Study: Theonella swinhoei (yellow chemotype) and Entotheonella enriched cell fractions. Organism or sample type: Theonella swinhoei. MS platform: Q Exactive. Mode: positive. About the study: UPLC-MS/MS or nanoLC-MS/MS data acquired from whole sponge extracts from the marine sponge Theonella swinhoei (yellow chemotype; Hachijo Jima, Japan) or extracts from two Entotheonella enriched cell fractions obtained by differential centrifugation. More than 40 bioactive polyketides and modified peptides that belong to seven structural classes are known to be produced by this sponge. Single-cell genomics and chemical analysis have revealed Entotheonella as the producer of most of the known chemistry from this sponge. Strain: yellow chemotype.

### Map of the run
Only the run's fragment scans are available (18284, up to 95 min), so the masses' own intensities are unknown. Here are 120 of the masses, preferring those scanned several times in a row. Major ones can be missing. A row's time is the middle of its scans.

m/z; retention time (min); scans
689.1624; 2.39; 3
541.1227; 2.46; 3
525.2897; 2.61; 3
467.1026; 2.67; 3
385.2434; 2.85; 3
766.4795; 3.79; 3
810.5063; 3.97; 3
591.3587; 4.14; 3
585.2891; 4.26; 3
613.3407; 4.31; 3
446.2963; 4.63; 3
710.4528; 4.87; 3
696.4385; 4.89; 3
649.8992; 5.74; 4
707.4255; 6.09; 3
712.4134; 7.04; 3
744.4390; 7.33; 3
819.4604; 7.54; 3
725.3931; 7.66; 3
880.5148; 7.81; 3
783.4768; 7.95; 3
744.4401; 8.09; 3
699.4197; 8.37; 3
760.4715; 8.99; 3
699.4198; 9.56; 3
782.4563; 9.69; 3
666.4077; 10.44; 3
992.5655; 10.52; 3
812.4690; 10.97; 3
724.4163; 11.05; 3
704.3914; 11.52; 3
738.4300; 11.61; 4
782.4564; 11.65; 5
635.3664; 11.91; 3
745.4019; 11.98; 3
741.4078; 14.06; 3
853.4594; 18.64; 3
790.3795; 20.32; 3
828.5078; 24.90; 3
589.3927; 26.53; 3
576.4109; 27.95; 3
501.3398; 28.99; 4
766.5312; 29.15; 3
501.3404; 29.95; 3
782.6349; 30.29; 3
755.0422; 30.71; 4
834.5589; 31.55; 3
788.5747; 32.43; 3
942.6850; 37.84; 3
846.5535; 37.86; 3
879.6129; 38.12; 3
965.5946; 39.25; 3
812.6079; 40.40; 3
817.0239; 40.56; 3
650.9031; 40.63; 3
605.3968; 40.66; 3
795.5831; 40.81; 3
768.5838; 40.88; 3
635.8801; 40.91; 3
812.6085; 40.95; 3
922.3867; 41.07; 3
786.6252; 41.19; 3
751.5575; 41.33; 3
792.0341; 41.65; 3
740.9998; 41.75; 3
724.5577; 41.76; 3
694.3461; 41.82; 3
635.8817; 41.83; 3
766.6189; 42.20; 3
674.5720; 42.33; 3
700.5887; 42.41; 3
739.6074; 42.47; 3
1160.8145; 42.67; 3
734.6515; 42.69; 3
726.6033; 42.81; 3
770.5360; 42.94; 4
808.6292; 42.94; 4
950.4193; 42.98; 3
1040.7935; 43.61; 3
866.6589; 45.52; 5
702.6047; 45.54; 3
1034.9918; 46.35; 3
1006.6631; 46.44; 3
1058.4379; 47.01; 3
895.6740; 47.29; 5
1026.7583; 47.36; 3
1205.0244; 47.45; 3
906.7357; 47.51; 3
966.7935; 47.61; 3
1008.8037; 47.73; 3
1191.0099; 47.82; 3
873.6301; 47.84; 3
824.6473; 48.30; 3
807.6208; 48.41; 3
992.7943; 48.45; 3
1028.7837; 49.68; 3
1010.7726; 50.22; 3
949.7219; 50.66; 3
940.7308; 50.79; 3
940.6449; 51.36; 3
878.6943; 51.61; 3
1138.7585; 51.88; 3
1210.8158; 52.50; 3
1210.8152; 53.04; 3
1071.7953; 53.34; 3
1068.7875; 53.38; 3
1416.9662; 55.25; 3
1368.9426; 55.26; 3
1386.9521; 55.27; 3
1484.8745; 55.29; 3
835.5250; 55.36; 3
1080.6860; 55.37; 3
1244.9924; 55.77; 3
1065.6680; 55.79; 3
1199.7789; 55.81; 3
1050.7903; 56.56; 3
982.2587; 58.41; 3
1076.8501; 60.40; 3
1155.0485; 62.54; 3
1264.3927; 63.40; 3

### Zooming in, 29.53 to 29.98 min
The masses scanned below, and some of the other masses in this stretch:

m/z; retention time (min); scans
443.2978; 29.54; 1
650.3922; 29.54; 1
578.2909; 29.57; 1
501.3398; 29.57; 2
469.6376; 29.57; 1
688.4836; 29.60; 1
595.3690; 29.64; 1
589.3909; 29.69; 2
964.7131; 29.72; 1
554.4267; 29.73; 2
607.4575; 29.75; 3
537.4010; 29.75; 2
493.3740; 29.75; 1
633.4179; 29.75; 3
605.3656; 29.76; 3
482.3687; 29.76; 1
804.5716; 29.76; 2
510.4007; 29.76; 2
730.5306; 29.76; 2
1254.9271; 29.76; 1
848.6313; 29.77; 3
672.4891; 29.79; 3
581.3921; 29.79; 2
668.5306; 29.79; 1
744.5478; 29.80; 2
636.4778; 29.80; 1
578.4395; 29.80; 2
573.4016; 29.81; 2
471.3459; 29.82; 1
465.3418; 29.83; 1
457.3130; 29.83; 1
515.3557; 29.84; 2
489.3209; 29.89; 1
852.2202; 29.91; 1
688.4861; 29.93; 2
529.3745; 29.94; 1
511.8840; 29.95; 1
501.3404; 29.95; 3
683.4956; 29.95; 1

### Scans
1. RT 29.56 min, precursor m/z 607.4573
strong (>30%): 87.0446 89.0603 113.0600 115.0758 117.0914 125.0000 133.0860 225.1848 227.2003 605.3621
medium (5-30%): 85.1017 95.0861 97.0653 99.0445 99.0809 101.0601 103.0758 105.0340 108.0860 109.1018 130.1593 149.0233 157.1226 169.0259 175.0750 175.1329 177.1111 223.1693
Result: Small ions: 130.1593 C8H20N+, 89.0603 C4H9O2+, 87.0446 C4H7O2+, 85.1017 C6H13+. Often a marker: 89.0603 (polyethylene glycol unit); isomers are possible.

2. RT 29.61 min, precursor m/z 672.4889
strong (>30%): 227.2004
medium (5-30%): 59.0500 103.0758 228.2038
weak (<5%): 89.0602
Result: [M+NH4]+ of C33H66O12; probably CCCCCCCCCCCC(=O)OCCOCCOCCOCCOCCOCCOCCOCCOCCOCCOC or a near isomer. Likely class: Fatty Acyls.
Peak assignments:
  59.0500 = C3H7O+
  103.0758 = C5H11O2+
  227.2004 = C14H27O2+

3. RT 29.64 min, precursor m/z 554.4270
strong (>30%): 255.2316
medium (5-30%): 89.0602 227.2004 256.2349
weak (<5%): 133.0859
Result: [M+NH4]+ of C28H56O9; probably CCCCCCCCCCCCCC(=O)OCCOCCOCCOCCOCCOCCOCCO or a near isomer. Likely class: Fatty Acyls.
Peak assignments:
  89.0602 = C4H9O2+
  227.2004 = C14H27O2+
  255.2316 = C16H31O2+

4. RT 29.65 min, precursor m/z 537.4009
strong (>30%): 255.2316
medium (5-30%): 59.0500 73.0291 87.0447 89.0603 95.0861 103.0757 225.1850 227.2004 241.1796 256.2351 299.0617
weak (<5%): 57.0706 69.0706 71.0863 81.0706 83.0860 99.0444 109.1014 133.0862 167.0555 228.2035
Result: Composition C28H57O9+; not identified further. This ion alone may not settle the call.
Peak assignments:
  59.0500 = C3H7O+
  73.0291 = C3H5O2+
  87.0447 = C4H7O2+
  89.0603 = C4H9O2+
  95.0861 = C7H11+
  99.0444 = C5H7O2+
  103.0757 = C5H11O2+
  225.1850 = C14H25O2+
  227.2004 = C14H27O2+
  241.1796 = C14H25O3+
  255.2316 = C16H31O2+

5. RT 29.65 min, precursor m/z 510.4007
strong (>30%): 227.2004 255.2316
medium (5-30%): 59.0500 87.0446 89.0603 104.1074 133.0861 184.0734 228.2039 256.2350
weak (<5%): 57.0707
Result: [M+NH4]+ of C26H52O8; a weak lead is CCCCCCCCCCCCCC(=O)OCCOCCOCCOCCOCCOCCO or something close to it.
Peak assignments:
  59.0500 = C3H7O+
  87.0446 = C4H7O2+
  89.0603 = C4H9O2+
  227.2004 = C14H27O2+
  255.2316 = C16H31O2+

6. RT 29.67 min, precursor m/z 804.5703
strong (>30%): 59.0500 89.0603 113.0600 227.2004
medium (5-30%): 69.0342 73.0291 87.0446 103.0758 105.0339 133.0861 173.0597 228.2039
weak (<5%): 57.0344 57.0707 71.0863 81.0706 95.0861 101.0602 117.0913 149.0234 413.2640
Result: [M+NH4]+ of C39H78O15; a weak lead is CCCCCCCCCCCC(=O)OCCOCCOCCOCCOCCOCCOCCOCCOCCOCCOCCOCCOCCOC or something close to it.
Peak assignments:
  57.0707 = C4H9+
  59.0500 = C3H7O+
  69.0342 = C4H5O+
  71.0863 = C5H11+
  73.0291 = C3H5O2+
  81.0706 = C6H9+
  87.0446 = C4H7O2+
  89.0603 = C4H9O2+
  95.0861 = C7H11+
  103.0758 = C5H11O2+
  105.0339 = C7H5O+
  113.0600 = C6H9O2+
  117.0913 = C6H13O2+
  227.2004 = C14H27O2+

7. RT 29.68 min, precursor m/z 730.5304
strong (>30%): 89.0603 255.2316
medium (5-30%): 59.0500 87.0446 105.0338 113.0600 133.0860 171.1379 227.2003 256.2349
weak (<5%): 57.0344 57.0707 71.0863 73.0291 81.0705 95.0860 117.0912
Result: [M+NH4]+ of C36H72O13; a weak lead is CCCCCCCCCCCCCC(=O)OCCOCCOCCOCCOCCOCCOCCOCCOCCOCCOCCO or something close to it.
Peak assignments:
  57.0344 = C3H5O+
  57.0707 = C4H9+
  59.0500 = C3H7O+
  73.0291 = C3H5O2+
  87.0446 = C4H7O2+
  89.0603 = C4H9O2+
  105.0338 = C7H5O+
  113.0600 = C6H9O2+
  117.0912 = C6H13O2+
  171.1379 = C10H19O2+
  227.2003 = C14H27O2+
  255.2316 = C16H31O2+

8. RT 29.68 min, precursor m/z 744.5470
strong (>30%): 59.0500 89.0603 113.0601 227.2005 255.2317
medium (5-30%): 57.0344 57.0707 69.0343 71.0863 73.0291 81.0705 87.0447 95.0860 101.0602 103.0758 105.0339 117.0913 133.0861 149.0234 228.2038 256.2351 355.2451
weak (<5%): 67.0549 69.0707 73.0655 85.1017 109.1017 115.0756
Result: Tentative composition C37H78NO13+. This spectrum alone may not be enough to confirm it.
Peak assignments:
  57.0344 = C3H5O+
  57.0707 = C4H9+
  59.0500 = C3H7O+
  67.0549 = C5H7+
  69.0343 = C4H5O+
  69.0707 = C5H9+
  71.0863 = C5H11+
  73.0291 = C3H5O2+
  81.0705 = C6H9+
  85.1017 = C6H13+
  87.0447 = C4H7O2+
  89.0603 = C4H9O2+
  95.0860 = C7H11+
  101.0602 = C5H9O2+
  103.0758 = C5H11O2+
  105.0339 = C7H5O+
  109.1017 = C8H13+
  113.0601 = C6H9O2+
  115.0756 = C6H11O2+
  117.0913 = C6H13O2+
  227.2005 = C14H27O2+
  255.2317 = C16H31O2+
  355.2451 = C27H31+
Structure candidates for C37H74O13 [M+NH4]+, most likely first:
  0.13 CCCCCCCCCCCCCC(=O)OCCOCCOCCOCCOCCOCCOCCOCCOCCOCCOCCOC (in silico)
  0.87 other

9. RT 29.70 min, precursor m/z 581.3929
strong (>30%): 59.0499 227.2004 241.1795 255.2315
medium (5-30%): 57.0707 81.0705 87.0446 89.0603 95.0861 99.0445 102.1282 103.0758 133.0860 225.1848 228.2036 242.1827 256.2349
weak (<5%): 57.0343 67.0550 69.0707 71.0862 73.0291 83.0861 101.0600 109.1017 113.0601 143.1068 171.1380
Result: Tentative composition C40H53O3+. This spectrum alone may not be enough to confirm it.
Peak assignments:
  57.0707 = C4H9+
  59.0499 = C3H7O+
  71.0862 = C5H11+
  73.0291 = C3H5O2+
  81.0705 = C6H9+
  83.0861 = C6H11+
  87.0446 = C4H7O2+
  95.0861 = C7H11+
  99.0445 = C5H7O2+
  103.0758 = C5H11O2+
  109.1017 = C8H13+
  113.0601 = C6H9O2+
  171.1380 = C10H19O2+
  225.1848 = C14H25O2+
  227.2004 = C14H27O2+
  241.1795 = C14H25O3+
  255.2315 = C16H31O2+

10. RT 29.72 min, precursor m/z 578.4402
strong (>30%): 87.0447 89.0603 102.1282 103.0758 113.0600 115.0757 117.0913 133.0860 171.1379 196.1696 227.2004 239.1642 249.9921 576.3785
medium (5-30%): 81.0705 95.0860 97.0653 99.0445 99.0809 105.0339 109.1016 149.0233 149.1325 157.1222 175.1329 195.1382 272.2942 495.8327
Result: Small ions: 102.1282 C6H16N+, 89.0603 C4H9O2+, 87.0447 C4H7O2+, 81.0705 C6H9+. Often a marker: 89.0603 (polyethylene glycol unit); isomers are possible.

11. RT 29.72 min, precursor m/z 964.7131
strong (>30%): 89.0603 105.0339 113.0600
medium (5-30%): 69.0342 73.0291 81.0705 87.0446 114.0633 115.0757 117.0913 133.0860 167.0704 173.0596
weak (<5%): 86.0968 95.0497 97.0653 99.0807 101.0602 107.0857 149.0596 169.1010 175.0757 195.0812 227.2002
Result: Small ions: 89.0603 C4H9O2+, 87.0446 C4H7O2+, 73.0291 C3H5O2+. Often a marker: 89.0603 (polyethylene glycol unit); isomers are possible.

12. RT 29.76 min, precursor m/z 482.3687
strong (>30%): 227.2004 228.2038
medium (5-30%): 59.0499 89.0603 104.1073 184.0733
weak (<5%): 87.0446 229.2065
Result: [M+NH4]+ of C24H48O8; a weak lead is CCCCCCCCCCCC(=O)OCCOCCOCCOCCOCCOCCO or something close to it.
Peak assignments:
  59.0499 = C3H7O+
  89.0603 = C4H9O2+
  227.2004 = C14H27O2+

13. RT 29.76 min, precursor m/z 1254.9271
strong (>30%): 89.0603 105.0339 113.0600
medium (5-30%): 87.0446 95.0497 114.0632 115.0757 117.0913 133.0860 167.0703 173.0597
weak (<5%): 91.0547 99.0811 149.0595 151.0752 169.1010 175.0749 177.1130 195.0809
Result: Small ions: 89.0603 C4H9O2+, 87.0446 C4H7O2+. Often a marker: 89.0603 (polyethylene glycol unit); isomers are possible.

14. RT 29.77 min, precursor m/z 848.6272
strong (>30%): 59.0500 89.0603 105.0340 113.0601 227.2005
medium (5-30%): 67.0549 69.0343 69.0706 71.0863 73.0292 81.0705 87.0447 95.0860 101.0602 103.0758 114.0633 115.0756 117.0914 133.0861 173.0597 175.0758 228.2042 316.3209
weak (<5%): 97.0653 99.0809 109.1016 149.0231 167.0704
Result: Small ions: 89.0603 C4H9O2+, 87.0447 C4H7O2+, 81.0705 C6H9+, 73.0292 C3H5O2+, 71.0863 C5H11+, 69.0706 C5H9+, 67.0549 C5H7+, 59.0500 C3H7O+. Often a marker: 89.0603 (polyethylene glycol unit); isomers are possible.

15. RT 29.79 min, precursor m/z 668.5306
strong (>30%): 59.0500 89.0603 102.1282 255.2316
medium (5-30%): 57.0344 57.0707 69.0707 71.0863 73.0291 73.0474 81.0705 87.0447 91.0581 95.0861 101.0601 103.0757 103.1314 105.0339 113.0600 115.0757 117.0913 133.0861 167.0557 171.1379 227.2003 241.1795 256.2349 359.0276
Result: Small ions: 102.1282 C6H16N+, 89.0603 C4H9O2+, 87.0447 C4H7O2+, 73.0291 C3H5O2+, 71.0863 C5H11+, 69.0707 C5H9+, 59.0500 C3H7O+, 57.0707 C4H9+, 57.0344 C3H5O+. Often a marker: 89.0603 (polyethylene glycol unit); isomers are possible.

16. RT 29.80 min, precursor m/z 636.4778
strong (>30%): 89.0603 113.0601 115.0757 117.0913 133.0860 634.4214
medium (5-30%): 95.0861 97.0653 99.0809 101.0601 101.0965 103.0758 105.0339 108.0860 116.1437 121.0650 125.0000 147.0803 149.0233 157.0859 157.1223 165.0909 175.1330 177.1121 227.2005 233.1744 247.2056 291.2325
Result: Small ions: 116.1437 C7H18N+, 89.0603 C4H9O2+. Often a marker: 89.0603 (polyethylene glycol unit); isomers are possible.

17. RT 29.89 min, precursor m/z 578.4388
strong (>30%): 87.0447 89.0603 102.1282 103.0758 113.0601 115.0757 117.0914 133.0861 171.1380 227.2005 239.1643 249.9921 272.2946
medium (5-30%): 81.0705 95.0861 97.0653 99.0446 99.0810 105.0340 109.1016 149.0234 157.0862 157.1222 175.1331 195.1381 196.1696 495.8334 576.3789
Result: Small ions: 102.1282 C6H16N+, 89.0603 C4H9O2+, 87.0447 C4H7O2+, 81.0705 C6H9+. Often a marker: 89.0603 (polyethylene glycol unit); isomers are possible.

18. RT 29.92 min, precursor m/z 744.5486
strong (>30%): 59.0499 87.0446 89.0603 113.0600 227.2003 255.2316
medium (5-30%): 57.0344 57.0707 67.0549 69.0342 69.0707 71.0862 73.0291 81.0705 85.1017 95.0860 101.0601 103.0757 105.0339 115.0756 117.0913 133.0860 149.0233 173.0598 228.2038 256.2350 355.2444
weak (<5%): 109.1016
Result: Tentative composition C37H78NO13+. This spectrum alone may not be enough to confirm it.
Peak assignments:
  57.0344 = C3H5O+
  57.0707 = C4H9+
  59.0499 = C3H7O+
  67.0549 = C5H7+
  69.0342 = C4H5O+
  69.0707 = C5H9+
  71.0862 = C5H11+
  73.0291 = C3H5O2+
  81.0705 = C6H9+
  85.1017 = C6H13+
  87.0446 = C4H7O2+
  89.0603 = C4H9O2+
  95.0860 = C7H11+
  101.0601 = C5H9O2+
  103.0757 = C5H11O2+
  105.0339 = C7H5O+
  109.1016 = C8H13+
  113.0600 = C6H9O2+
  115.0756 = C6H11O2+
  117.0913 = C6H13O2+
  227.2003 = C14H27O2+
  255.2316 = C16H31O2+
  355.2444 = C27H31+
Structure candidates for C37H74O13 [M+NH4]+, most likely first:
  0.13 CCCCCCCCCCCCCC(=O)OCCOCCOCCOCCOCCOCCOCCOCCOCCOCCOCCOC (in silico)
  0.87 other

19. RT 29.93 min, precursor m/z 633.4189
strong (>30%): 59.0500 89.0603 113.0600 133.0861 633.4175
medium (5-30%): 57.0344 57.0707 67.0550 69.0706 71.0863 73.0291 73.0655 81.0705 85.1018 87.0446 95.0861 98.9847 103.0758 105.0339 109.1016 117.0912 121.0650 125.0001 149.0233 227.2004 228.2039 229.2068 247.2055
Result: [M+Na]+ of C31H62O11; a weak lead is CCCCCCCCCCCC(=O)OCCOCCOCCOCCOCCOCCOCCOCCOCCOC or something close to it. This ion alone may not settle the call.
Peak assignments:
  57.0344 = C3H5O+
  57.0707 = C4H9+
  59.0500 = C3H7O+
  67.0550 = C5H7+
  69.0706 = C5H9+
  71.0863 = C5H11+
  73.0291 = C3H5O2+
  73.0655 = C4H9O+
  81.0705 = C6H9+
  85.1018 = C6H13+
  87.0446 = C4H7O2+
  89.0603 = C4H9O2+
  95.0861 = C7H11+
  103.0758 = C5H11O2+
  105.0339 = C7H5O+
  109.1016 = C8H13+
  113.0600 = C6H9O2+
  117.0912 = C6H13O2+
  121.0650 = C8H9O+
  227.2004 = C14H27O2+
  633.4175 = precursor

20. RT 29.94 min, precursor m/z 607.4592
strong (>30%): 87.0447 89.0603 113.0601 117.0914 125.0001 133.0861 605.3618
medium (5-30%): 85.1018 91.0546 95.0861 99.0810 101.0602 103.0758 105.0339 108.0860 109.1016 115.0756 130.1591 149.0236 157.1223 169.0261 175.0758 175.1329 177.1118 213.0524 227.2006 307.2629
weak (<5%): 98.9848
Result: Small ions: 130.1591 C8H20N+, 89.0603 C4H9O2+, 87.0447 C4H7O2+, 85.1018 C6H13+. Often a marker: 89.0603 (polyethylene glycol unit); isomers are possible.

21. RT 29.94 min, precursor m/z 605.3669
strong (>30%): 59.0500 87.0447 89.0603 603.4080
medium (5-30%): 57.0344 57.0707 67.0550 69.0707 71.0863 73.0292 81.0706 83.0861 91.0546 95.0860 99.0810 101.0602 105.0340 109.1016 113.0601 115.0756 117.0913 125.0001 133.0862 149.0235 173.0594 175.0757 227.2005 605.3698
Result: [M+K]+ of C29H58O10; a weak lead is CCCCCCCCCCCC(=O)OCCOCCOCCOCCOCCOCCOCCOCCOC or something close to it. This ion alone may not settle the call.
Peak assignments:
  57.0344 = C3H5O+
  57.0707 = C4H9+
  59.0500 = C3H7O+
  67.0550 = C5H7+
  69.0707 = C5H9+
  71.0863 = C5H11+
  73.0292 = C3H5O2+
  81.0706 = C6H9+
  83.0861 = C6H11+
  87.0447 = C4H7O2+
  89.0603 = C4H9O2+
  91.0546 = C7H7+
  95.0860 = C7H11+
  99.0810 = C6H11O+
  101.0602 = C5H9O2+
  105.0340 = C7H5O+
  109.1016 = C8H13+
  113.0601 = C6H9O2+
  115.0756 = C6H11O2+
  117.0913 = C6H13O2+
  125.0001 = C4H6KO2+
  175.0757 = C11H11O2+
  227.2005 = C14H27O2+
  605.3698 = precursor

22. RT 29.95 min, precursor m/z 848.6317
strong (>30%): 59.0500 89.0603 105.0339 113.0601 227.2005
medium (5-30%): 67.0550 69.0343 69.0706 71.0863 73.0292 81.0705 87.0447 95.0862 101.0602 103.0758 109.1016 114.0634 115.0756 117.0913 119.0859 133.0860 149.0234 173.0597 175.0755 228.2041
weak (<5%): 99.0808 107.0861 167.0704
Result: Small ions: 95.0862 C7H11+, 89.0603 C4H9O2+, 87.0447 C4H7O2+, 81.0705 C6H9+, 73.0292 C3H5O2+, 71.0863 C5H11+, 69.0706 C5H9+, 67.0550 C5H7+, 59.0500 C3H7O+. Often a marker: 89.0603 (polyethylene glycol unit); isomers are possible.

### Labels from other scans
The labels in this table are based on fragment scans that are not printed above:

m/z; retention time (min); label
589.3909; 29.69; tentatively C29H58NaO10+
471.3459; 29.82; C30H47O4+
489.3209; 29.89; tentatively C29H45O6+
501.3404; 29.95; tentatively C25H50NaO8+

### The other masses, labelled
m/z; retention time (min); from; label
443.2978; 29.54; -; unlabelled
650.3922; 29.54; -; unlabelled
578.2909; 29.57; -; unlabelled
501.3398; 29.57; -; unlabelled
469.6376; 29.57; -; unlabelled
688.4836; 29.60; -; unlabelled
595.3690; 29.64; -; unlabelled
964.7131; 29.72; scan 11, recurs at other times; unlabelled (perhaps background, or a peak's tail)
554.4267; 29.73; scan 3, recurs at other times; likely CCCCCCCCCCCCCC(=O)OCCOCCOCCOCCOCCOCCOCCO or an isomer, C28H56O9 [M+NH4]+, usually a lab contaminant (perhaps background, or a peak's tail)
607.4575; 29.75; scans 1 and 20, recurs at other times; unlabelled (perhaps background, or a peak's tail)
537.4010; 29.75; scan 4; probably C28H57O9+
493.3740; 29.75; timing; probably [M+H]+ of the molecule that gives 510.4007 (tentatively CCCCCCCCCCCCCC(=O)OCCOCCOCCOCCOCCOCCO or an isomer), usually a lab contaminant
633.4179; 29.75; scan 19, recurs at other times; tentatively CCCCCCCCCCCC(=O)OCCOCCOCCOCCOCCOCCOCCOCCOCCOC or an isomer, C31H62O11 [M+Na]+, usually a lab contaminant (perhaps background, or a peak's tail)
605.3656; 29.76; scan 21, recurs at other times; tentatively CCCCCCCCCCCC(=O)OCCOCCOCCOCCOCCOCCOCCOCCOC or an isomer, C29H58O10 [M+K]+, usually a lab contaminant (perhaps background, or a peak's tail)
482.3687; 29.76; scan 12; tentatively CCCCCCCCCCCC(=O)OCCOCCOCCOCCOCCOCCO or an isomer, C24H48O8 [M+NH4]+, usually a lab contaminant
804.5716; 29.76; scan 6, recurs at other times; tentatively CCCCCCCCCCCC(=O)OCCOCCOCCOCCOCCOCCOCCOCCOCCOCCOCCOCCOCCOC or an isomer, C39H78O15 [M+NH4]+, usually a lab contaminant (perhaps background, or a peak's tail)
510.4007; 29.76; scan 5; tentatively CCCCCCCCCCCCCC(=O)OCCOCCOCCOCCOCCOCCO or an isomer, C26H52O8 [M+NH4]+, usually a lab contaminant
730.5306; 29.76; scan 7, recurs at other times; tentatively CCCCCCCCCCCCCC(=O)OCCOCCOCCOCCOCCOCCOCCOCCOCCOCCOCCO or an isomer, C36H72O13 [M+NH4]+, usually a lab contaminant (perhaps background, or a peak's tail)
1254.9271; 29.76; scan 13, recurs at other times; unlabelled (perhaps background, or a peak's tail)
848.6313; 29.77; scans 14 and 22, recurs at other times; unlabelled (perhaps background, or a peak's tail)
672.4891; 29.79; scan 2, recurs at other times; likely CCCCCCCCCCCC(=O)OCCOCCOCCOCCOCCOCCOCCOCCOCCOCCOC or an isomer, C33H66O12 [M+NH4]+, usually a lab contaminant (perhaps background, or a peak's tail)
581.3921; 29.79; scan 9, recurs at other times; tentatively C40H53O3+ (perhaps background, or a peak's tail)
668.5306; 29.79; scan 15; unlabelled
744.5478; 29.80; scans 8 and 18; tentatively C37H78NO13+
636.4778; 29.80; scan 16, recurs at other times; unlabelled (perhaps background, or a peak's tail)
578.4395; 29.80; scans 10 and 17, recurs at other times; unlabelled (perhaps background, or a peak's tail)
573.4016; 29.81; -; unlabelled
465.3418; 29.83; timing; probably [M+H]+ of the molecule that gives 482.3687 (tentatively CCCCCCCCCCCC(=O)OCCOCCOCCOCCOCCOCCO or an isomer), usually a lab contaminant
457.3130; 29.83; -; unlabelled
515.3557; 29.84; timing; probably [M+Na]+ of the molecule that gives 510.4007 (tentatively CCCCCCCCCCCCCC(=O)OCCOCCOCCOCCOCCOCCO or an isomer), usually a lab contaminant
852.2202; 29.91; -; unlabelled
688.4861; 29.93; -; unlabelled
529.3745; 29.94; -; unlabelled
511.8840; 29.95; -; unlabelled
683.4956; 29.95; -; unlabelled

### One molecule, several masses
- At 29.76 min, 2 masses probably come from one molecule, tentatively CCCCCCCCCCCC(=O)OCCOCCOCCOCCOCCOCCO or an isomer (C24H48O8), usually a lab contaminant: 482.3687 [M+NH4]+ and 465.3418 [M+H]+.
- At 29.76 min, 3 masses probably come from one molecule, tentatively CCCCCCCCCCCCCC(=O)OCCOCCOCCOCCOCCOCCO or an isomer (C26H52O8), usually a lab contaminant: 510.4007 [M+NH4]+, 493.3740 [M+H]+ and 515.3557 [M+Na]+.